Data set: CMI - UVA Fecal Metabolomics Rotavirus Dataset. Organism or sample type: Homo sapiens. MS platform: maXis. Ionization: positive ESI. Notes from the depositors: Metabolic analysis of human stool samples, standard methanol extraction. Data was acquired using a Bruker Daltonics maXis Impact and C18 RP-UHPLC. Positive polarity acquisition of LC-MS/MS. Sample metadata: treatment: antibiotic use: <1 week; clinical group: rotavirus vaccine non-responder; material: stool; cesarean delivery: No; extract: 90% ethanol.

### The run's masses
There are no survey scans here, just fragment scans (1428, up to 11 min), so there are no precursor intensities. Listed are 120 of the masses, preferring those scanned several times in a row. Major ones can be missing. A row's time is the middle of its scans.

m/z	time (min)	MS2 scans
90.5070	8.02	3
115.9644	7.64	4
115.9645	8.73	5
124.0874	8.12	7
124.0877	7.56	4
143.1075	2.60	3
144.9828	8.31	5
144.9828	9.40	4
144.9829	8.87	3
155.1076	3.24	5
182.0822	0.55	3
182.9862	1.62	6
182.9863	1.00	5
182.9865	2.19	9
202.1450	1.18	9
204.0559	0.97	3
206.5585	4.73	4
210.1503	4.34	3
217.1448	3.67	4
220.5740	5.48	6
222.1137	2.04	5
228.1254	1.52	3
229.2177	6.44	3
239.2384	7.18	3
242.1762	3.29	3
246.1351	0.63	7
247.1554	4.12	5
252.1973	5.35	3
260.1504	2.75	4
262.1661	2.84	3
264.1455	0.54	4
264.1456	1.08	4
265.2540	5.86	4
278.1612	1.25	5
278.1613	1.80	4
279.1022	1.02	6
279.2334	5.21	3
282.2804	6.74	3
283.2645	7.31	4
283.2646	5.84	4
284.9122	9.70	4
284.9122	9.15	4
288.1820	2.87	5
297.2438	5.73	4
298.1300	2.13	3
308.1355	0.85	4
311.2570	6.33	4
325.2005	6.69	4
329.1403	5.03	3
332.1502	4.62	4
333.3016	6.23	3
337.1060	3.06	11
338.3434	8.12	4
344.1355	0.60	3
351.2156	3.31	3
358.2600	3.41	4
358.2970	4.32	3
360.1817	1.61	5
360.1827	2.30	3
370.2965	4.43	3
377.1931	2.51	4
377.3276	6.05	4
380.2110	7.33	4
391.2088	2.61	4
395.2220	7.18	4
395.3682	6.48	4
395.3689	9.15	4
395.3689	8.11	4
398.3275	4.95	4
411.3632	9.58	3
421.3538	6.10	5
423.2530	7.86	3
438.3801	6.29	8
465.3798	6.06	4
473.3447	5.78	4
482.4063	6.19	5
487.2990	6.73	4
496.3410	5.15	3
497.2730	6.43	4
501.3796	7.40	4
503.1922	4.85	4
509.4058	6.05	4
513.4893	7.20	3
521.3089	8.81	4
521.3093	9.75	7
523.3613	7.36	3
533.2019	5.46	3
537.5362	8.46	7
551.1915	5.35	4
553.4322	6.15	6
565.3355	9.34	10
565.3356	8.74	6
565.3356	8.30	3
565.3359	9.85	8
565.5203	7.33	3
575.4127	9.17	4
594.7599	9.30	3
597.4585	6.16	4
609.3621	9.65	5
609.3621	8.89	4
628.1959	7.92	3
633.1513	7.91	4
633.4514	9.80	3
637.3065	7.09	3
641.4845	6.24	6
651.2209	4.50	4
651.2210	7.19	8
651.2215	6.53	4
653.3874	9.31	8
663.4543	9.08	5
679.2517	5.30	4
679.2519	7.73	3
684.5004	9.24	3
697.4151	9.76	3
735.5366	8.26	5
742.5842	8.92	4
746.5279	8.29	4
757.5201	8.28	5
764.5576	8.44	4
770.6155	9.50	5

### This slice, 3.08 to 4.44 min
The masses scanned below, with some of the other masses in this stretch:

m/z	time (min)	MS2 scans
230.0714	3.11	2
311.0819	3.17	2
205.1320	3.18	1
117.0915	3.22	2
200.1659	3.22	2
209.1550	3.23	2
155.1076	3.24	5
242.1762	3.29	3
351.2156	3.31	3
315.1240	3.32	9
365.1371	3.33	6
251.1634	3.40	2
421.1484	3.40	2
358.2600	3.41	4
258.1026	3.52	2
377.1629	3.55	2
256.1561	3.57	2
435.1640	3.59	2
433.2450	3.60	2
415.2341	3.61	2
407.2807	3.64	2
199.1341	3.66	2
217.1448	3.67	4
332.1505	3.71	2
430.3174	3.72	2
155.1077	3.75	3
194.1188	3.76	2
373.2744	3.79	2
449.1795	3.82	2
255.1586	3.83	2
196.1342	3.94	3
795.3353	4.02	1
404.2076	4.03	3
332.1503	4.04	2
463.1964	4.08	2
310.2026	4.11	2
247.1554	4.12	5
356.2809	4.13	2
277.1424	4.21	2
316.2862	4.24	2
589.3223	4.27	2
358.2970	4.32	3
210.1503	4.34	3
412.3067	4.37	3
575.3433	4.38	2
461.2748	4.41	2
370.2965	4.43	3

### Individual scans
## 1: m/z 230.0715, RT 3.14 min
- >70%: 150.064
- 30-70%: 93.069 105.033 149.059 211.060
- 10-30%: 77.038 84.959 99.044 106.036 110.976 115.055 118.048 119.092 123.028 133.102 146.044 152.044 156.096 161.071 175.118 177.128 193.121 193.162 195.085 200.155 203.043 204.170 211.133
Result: No confident match or formula.

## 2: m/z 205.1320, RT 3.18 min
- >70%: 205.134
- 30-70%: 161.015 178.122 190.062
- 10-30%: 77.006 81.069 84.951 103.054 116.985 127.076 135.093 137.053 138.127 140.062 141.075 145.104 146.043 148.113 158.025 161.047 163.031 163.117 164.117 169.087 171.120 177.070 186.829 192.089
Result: Neutral losses: HCN to 178.122. Low-mass fragments fit 103.054 C8H7+.

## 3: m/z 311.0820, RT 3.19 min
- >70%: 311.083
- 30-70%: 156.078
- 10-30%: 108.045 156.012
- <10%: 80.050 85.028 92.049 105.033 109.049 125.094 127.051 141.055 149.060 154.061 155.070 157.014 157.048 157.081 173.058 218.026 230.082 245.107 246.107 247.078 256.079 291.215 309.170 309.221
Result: Likely Sulfadimethoxine, COc1cc(NS(=O)(=O)c2ccc(N)cc2)nc(OC)n1 (C12H14N4O4S, [M+H]+). Confidence 0.78.
Peak assignments:
  92.049 C6H6N+
  108.045 C6H6NO+
  141.055 C7H9O3+
  154.061 C6H8N3O2+
  155.070 C8H11O3+
  156.012 C6H6NO2S+
  156.078 C6H10N3O2+
  218.026 C9H6N4OS+•
  311.083 C12H15N4O4S+ (precursor)
Chance of each structure for C12H14N4O4S [M+H]+:
  0.78 Sulfadimethoxine, COc1cc(NS(=O)(=O)c2ccc(N)cc2)nc(OC)n1
  0.09 sulphamoprine, COc1cc(OC)nc(NS(=O)(=O)c2ccc(N)cc2)n1
  0.05 Sulfadoxine, COc1ncnc(NS(=O)(=O)c2ccc(N)cc2)c1OC
  0.08 other

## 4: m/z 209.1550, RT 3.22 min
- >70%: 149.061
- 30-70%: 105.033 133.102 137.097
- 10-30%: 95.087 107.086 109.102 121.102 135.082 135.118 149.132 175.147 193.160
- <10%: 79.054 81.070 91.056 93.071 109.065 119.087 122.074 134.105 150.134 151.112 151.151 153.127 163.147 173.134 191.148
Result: C13H21O2+; most likely C13H20O2 as [M+H]+. No structure assigned. Confidence 0.80.
Peak assignments:
  79.054 C6H7+
  81.070 C6H9+
  93.071 C7H9+
  95.087 C7H11+
  105.033 C7H5O+
  107.086 C8H11+
  109.065 C7H9O+
  109.102 C8H13+
  119.087 C9H11+
  121.102 C9H13+
  133.102 C10H13+
  135.082 C9H11O+
  135.118 C10H15+
  137.097 C9H13O+
  149.132 C11H17+
  151.112 C10H15O+
  153.127 C10H17O+
  173.134 C13H17+
Chance of each structure for C13H20O2 [M+H]+:
  0.12 CC(=O)C=CC12OC1(C)CCCC2(C)C
  0.06 CC1=CC(=O)CC(C)(C)C1C=CC(C)O
  0.82 other

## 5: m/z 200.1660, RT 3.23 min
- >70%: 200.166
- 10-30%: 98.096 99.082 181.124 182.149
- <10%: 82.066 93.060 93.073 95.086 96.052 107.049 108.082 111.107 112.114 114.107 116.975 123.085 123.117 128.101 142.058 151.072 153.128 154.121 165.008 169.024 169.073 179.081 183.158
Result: Ion formula probably C11H22NO2+. This scan alone may not settle the call.

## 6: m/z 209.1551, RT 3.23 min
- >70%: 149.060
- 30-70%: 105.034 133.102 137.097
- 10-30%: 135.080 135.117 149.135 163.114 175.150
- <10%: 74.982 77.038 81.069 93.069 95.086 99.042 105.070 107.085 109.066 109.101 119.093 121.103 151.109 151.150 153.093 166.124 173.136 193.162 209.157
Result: Ion formula C13H21O2+; adduct and structure open. This scan alone may not settle the call. Confidence 0.97.
Peak assignments:
  77.038 C6H5+
  95.086 C7H11+
  105.034 C7H5O+
  105.070 C8H9+
  109.066 C7H9O+
  109.101 C8H13+
  133.102 C10H13+
  135.117 C10H15+
  137.097 C9H13O+
Chance of each structure for C13H20O2 [M+H]+:
  0.41 CC(=O)C=CC12OC1(C)CCCC2(C)C
  0.06 hydroxy-beta-ionone, CC(=O)C=CC1=C(C)CC(O)CC1(C)C
  0.04 Nectriatone C, CC(=O)C=CC1(C)C(C)CCC(=O)C1C
  0.49 other

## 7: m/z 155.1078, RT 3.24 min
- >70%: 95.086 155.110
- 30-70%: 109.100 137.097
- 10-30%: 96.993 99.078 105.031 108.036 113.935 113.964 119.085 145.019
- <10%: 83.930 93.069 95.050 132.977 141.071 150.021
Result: Neutral losses: H2O to 137.097, C2H4O2 to 95.086. Low-mass fragments fit 137.097 C9H13O+, 95.086 C7H11+, 95.050 C6H7O+, 93.069 C7H9+.

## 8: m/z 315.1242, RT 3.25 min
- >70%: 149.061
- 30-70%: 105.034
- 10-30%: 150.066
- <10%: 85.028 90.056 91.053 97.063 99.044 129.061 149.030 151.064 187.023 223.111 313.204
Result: Likely Diethylene glycol dibenzoate, O=C(OCCOCCOC(=O)c1ccccc1)c1ccccc1 (C18H18O5, [M+H]+). This scan alone may not settle the call. Confidence 0.87.
Peak assignments:
  85.028 C4H5O2+
  105.034 C7H5O+ benzoyl
  149.061 C9H9O2+
Chance of each structure for C18H18O5 [M+H]+:
  0.87 Diethylene glycol dibenzoate, O=C(OCCOCCOC(=O)c1ccccc1)c1ccccc1
  0.13 other

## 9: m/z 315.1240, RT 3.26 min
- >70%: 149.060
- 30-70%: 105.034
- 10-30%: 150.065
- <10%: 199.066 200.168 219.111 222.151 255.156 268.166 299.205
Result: Likely Diethylene glycol dibenzoate, O=C(OCCOCCOC(=O)c1ccccc1)c1ccccc1 (C18H18O5, [M+H]+). This scan alone may not settle the call. Confidence 0.87.
Peak assignments:
  105.034 C7H5O+ benzoyl
  149.060 C9H9O2+
Chance of each structure for C18H18O5 [M+H]+:
  0.87 Diethylene glycol dibenzoate, O=C(OCCOCCOC(=O)c1ccccc1)c1ccccc1
  0.13 other

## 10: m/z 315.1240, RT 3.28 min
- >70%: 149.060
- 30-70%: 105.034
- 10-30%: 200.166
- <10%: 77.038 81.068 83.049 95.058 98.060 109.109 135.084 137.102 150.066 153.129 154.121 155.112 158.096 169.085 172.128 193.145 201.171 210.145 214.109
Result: Tentatively Diethylene glycol dibenzoate, O=C(OCCOCCOC(=O)c1ccccc1)c1ccccc1 or a related isomer (C18H18O5, [M+H]+). This scan alone may not settle the call. Confidence 0.69.
Peak assignments:
  77.038 C6H5+
  83.049 C5H7O+
  105.034 C7H5O+
  149.060 C9H9O2+
Chance of each structure for C18H18O5 [M+H]+:
  0.39 Diethylene glycol dibenzoate, O=C(OCCOCCOC(=O)c1ccccc1)c1ccccc1
  0.61 other

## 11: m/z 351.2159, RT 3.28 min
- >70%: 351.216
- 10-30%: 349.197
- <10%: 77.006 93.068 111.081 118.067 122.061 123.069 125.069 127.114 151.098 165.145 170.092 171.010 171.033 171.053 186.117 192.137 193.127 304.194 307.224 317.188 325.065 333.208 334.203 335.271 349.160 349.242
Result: Ion formula probably C18H32NaO5+. This scan alone may not settle the call.

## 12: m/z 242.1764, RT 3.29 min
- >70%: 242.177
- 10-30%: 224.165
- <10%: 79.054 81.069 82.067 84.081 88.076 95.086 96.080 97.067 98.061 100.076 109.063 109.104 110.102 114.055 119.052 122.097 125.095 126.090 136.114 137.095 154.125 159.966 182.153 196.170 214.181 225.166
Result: C13H24NO3+; most likely C13H23NO3 as [M+H]+. No structure assigned. Confidence 0.76.
Peak assignments:
  88.076 C4H10NO+
  95.086 C7H11+
  98.061 C5H8NO+
  114.055 C5H8NO2+
  196.170 C12H22NO+
  214.181 C12H24NO2+
  224.165 C13H22NO2+
  242.177 C13H24NO3+ (precursor)

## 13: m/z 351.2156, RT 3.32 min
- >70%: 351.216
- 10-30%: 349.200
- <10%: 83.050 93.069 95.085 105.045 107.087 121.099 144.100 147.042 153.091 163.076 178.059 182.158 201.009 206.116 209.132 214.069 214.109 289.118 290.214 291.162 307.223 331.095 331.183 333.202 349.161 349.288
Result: Ion formula probably C18H32NaO5+. This scan alone may not settle the call.

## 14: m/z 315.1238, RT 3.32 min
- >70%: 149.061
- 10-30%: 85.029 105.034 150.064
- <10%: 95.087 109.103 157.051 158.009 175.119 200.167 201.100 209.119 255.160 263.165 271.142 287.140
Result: Likely Diethylene glycol dibenzoate, O=C(OCCOCCOC(=O)c1ccccc1)c1ccccc1 (C18H18O5, [M+H]+). Confidence 0.78.
Peak assignments:
  85.029 C4H5O2+
  105.034 C7H5O+ benzoyl
  149.061 C9H9O2+
Chance of each structure for C18H18O5 [M+H]+:
  0.78 Diethylene glycol dibenzoate, O=C(OCCOCCOC(=O)c1ccccc1)c1ccccc1
  0.22 other

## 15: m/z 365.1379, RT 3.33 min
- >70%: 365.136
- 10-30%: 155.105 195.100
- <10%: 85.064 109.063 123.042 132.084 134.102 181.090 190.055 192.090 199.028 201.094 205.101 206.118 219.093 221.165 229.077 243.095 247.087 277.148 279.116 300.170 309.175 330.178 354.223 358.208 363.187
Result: Ion formula probably C20H22NaO5+.

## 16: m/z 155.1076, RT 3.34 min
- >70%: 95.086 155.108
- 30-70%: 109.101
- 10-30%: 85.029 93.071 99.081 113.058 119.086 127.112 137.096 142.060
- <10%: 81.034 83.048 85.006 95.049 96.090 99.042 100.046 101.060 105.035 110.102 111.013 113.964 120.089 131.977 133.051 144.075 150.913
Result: C9H15O2+; most likely C9H14O2 as [M+H]+. No structure assigned. Confidence 0.90.
Peak assignments:
  85.029 C4H5O2+
  95.049 C6H7O+
  95.086 C7H11+
  99.081 C6H11O+
  109.101 C8H13+
  119.086 C9H11+
  127.112 C8H15O+
  137.096 C9H13O+
  155.108 C9H15O2+ (precursor)
Chance of each structure for C9H14O2 [M+H]+:
  0.14 5-pent-1-enyloxolan-2-one, CCCC=CC1CCC(=O)O1
  0.04 5-(3-methylbut-1-enyl)oxolan-2-one, CC(C)C=CC1CCC(=O)O1
  0.82 other

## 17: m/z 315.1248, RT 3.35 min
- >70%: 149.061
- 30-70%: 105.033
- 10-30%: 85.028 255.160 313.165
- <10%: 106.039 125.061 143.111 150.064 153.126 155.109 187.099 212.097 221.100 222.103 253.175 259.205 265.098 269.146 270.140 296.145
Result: [M+H]+ of C18H18O5; best candidate, uncertain: Diethylene glycol dibenzoate, O=C(OCCOCCOC(=O)c1ccccc1)c1ccccc1. Confidence 0.52. Likely class: Benzene and substituted derivatives.
Peak assignments:
  85.028 C4H5O2+
  105.033 C7H5O+
  149.061 C9H9O2+
Chance of each structure for C18H18O5 [M+H]+:
  0.52 Diethylene glycol dibenzoate, O=C(OCCOCCOC(=O)c1ccccc1)c1ccccc1
  0.48 other

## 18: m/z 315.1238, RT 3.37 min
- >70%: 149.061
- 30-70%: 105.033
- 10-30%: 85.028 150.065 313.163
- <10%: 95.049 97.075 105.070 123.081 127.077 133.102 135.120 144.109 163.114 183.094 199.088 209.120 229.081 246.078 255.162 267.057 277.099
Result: Tentatively Diethylene glycol dibenzoate, O=C(OCCOCCOC(=O)c1ccccc1)c1ccccc1 or a related isomer (C18H18O5, [M+H]+). This scan alone may not settle the call. Confidence 0.69.
Peak assignments:
  85.028 C4H5O2+
  105.033 C7H5O+
  133.102 C10H13+
  149.061 C9H9O2+
Chance of each structure for C18H18O5 [M+H]+:
  0.48 Diethylene glycol dibenzoate, O=C(OCCOCCOC(=O)c1ccccc1)c1ccccc1
  0.52 other

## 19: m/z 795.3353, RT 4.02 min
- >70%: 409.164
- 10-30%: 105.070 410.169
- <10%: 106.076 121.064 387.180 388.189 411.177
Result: Ion formula probably C44H52NaO12+. Confidence 0.73.
Peak assignments:
  105.070 C8H9+

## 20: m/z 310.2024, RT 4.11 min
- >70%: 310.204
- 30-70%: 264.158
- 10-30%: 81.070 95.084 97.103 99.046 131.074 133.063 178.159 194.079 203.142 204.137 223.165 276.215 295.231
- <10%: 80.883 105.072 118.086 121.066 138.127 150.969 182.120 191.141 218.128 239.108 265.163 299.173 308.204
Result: Ion formula probably C17H28NO4+.

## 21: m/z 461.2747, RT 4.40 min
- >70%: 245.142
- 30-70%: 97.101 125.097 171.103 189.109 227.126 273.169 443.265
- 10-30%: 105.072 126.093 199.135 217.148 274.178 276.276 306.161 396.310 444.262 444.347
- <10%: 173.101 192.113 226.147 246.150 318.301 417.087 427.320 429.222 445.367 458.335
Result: Ion formula probably C23H41O9+. This scan alone may not settle the call.

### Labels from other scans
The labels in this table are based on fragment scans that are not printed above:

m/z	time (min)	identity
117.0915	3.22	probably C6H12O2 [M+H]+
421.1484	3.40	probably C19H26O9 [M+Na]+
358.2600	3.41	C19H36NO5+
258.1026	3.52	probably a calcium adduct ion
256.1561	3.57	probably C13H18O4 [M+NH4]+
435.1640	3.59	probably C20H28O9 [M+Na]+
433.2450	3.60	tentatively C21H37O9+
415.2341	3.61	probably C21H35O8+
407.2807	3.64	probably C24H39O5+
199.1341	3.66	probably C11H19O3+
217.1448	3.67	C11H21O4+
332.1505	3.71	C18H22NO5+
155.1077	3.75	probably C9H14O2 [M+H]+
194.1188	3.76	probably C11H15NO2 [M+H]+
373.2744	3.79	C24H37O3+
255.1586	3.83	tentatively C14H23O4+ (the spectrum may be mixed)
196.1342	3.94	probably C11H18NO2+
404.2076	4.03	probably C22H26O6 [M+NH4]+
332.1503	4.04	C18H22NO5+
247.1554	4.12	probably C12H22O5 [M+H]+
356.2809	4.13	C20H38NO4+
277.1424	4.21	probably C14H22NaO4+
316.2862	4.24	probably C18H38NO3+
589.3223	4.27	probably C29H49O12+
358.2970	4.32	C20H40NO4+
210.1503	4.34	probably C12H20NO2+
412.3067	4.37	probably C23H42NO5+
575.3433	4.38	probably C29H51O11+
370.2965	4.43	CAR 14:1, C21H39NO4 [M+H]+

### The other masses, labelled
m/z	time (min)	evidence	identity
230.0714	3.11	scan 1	unassigned
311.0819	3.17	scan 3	likely Sulfadimethoxine, C12H14N4O4S [M+H]+, often an added standard
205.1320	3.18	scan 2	unassigned
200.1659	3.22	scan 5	tentatively C11H22NO2+
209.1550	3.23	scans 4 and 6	probably C13H20O2 [M+H]+
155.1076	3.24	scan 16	probably C9H14O2 [M+H]+
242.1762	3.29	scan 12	probably C13H23NO3 [M+H]+
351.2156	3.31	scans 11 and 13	tentatively C18H32NaO5+
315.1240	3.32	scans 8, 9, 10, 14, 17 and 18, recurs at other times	likely Diethylene glycol dibenzoate, C18H18O5 [M+H]+, usually a lab contaminant (perhaps background, or a peak's tail)
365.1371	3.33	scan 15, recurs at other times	tentatively C20H22NaO5+ (perhaps background, or a peak's tail)
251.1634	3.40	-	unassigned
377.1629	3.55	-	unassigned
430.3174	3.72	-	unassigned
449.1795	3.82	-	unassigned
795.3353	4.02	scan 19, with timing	probably [2M+Na]+ of the molecule that gives 404.2076 (C22H26O6)
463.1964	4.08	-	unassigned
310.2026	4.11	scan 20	tentatively C17H28NO4+
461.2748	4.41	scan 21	tentatively C23H41O9+

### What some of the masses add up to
- At 4.03 min, 2 masses probably come from one molecule, C22H26O6: 404.2076 [M+NH4]+ and 795.3353 [2M+Na]+.